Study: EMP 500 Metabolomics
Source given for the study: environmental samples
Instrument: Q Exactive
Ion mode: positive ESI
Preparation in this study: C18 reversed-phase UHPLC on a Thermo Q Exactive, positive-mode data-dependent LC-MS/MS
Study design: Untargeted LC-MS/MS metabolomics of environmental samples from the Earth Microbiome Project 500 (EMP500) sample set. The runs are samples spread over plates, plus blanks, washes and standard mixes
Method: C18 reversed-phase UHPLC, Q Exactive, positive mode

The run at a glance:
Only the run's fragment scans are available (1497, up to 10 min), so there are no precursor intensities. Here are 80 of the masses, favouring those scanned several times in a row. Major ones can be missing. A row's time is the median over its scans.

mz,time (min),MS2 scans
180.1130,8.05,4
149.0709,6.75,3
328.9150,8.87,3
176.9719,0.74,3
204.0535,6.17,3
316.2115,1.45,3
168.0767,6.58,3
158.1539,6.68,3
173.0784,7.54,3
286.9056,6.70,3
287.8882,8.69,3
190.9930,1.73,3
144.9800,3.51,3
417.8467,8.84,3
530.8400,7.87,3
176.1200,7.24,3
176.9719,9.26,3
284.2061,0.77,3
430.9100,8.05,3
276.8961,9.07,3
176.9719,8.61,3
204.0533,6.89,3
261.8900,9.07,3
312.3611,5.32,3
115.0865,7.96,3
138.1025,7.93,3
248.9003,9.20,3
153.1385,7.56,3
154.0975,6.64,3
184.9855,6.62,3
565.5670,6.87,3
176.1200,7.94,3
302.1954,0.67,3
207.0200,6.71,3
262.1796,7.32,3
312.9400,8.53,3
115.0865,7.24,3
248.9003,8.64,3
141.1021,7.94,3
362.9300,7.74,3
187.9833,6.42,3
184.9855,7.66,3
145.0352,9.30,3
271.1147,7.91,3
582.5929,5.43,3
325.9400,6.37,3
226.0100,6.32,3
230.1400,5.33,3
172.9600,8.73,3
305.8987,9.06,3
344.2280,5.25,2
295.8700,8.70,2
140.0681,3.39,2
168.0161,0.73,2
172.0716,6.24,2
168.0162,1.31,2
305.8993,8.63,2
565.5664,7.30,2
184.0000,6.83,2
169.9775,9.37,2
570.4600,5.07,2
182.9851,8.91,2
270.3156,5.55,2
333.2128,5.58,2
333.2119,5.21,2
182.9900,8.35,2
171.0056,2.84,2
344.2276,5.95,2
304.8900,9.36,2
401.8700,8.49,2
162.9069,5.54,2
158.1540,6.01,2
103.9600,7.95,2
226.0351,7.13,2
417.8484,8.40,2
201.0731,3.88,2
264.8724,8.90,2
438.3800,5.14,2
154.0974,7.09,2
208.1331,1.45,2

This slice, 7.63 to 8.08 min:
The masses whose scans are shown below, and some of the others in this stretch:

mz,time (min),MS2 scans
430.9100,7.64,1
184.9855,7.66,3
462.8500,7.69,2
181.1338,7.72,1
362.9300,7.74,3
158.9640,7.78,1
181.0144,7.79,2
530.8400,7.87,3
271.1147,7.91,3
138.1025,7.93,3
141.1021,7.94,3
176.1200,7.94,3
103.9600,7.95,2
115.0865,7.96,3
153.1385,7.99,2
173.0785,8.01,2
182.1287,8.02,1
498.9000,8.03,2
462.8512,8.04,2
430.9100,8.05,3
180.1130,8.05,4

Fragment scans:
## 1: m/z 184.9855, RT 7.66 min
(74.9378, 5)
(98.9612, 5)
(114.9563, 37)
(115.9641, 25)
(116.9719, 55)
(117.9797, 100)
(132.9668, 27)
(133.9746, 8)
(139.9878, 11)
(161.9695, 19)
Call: Reads as inorganic or metal-containing ion.

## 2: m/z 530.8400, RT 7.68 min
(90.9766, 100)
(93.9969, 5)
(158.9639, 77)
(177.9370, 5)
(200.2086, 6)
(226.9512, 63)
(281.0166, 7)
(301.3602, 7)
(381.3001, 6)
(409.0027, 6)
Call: Reads as salt cluster ion (C5H9O12Cl2Na7K+).

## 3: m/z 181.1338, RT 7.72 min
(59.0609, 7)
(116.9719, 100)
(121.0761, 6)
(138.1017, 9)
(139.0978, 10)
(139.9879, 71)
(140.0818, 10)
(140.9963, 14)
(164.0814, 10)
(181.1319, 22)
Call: Low-mass fragments fit 139.0978 C6H11N4+, 121.0761 C7H9N2+, 59.0609 C2H7N2+. Formula: undetermined. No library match.

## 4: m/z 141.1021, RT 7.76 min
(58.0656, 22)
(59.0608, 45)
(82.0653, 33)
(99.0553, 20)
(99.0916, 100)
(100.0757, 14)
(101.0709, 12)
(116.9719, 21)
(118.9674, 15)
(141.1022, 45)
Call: Ion C7H13N2O+, likely [M+H]+ of C7H12N2O; structure open.
Peaks: 58.0656: C3H8N+ loss of C4H5NO | 59.0608: C2H7N2+ loss of C5H6O | 82.0653: C5H8N+ loss of C2H5NO | 99.0553: C4H7N2O+ loss of C3H6 | 99.0916: C5H11N2+ loss of C2H2O | 100.0757: C5H10NO+ loss of C2H3N | 101.0709: C4H9N2O+ loss of C3H4 | 141.1022: C7H13N2O+ precursor

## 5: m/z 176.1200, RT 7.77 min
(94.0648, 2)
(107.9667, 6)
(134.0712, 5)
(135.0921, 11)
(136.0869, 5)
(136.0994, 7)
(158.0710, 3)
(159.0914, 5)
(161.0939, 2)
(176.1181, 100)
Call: Tentative composition C10H14N3+.
Peaks: 94.0648: C6H8N+ loss of C4H6N2 | 134.0712: C7H8N3+ loss of C3H6 | 135.0921: C8H11N2+ loss of C2H3N | 136.0869: C7H10N3+ loss of C3H4 | 136.0994: C8H12N2+• | 159.0914: C10H11N2+ loss of NH3 | 161.0939: C9H11N3+• | 176.1181: C10H14N3+ precursor

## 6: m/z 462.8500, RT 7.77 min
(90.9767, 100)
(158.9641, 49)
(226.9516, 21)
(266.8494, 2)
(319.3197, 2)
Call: Reads as salt cluster ion (C4H8O10Cl2Na6K+).

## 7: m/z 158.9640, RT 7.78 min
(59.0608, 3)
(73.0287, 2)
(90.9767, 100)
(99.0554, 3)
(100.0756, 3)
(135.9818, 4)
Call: Reads as salt cluster ion.

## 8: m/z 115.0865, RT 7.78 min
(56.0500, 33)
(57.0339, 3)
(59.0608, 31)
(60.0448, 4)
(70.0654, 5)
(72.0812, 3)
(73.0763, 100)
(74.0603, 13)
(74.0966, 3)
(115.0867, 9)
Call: Ion C5H11N2O+, likely [M+H]+ of C5H10N2O; structure open.
Peaks: 56.0500: C3H6N+ loss of C2H5NO | 59.0608: C2H7N2+ loss of C3H4O | 60.0448: C2H6NO+ loss of C3H5N | 70.0654: C4H8N+ loss of CH3NO | 73.0763: C3H9N2+ loss of C2H2O | 74.0603: C3H8NO+ loss of C2H3N | 115.0867: C5H11N2O+ precursor
Ranked candidates for C5H10N2O [M+H]+: 0.10 N-(1-aminopropylidene)acetamide, CCC(N)=NC(C)=O | 0.05 N-ethanimidoyl-N-methylacetamide, CC(=N)N(C)C(C)=O | 0.85 not listed

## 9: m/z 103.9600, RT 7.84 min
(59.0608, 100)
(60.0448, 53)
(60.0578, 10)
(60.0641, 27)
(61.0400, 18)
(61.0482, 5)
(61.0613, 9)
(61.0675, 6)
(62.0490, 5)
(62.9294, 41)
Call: Formula: undetermined. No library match.

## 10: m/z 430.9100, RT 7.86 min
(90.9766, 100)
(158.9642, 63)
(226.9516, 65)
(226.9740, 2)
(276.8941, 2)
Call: Reads as salt cluster ion.

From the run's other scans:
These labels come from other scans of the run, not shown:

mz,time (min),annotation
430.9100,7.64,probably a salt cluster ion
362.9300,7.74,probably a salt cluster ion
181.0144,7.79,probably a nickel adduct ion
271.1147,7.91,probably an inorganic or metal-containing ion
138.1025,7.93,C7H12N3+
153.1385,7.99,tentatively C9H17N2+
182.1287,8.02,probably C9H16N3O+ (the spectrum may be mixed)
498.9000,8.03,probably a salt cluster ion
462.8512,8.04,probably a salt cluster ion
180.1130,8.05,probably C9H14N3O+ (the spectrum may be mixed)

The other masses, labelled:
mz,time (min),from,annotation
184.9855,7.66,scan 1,probably an inorganic or metal-containing ion
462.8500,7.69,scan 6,probably a salt cluster ion
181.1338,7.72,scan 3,unlabelled
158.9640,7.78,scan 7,probably a salt cluster ion
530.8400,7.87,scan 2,probably a salt cluster ion
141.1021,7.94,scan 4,probably C7H12N2O [M+H]+
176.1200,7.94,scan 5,tentatively C10H14N3+
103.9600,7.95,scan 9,unlabelled
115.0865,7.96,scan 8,probably C5H10N2O [M+H]+
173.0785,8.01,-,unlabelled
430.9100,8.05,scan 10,probably a salt cluster ion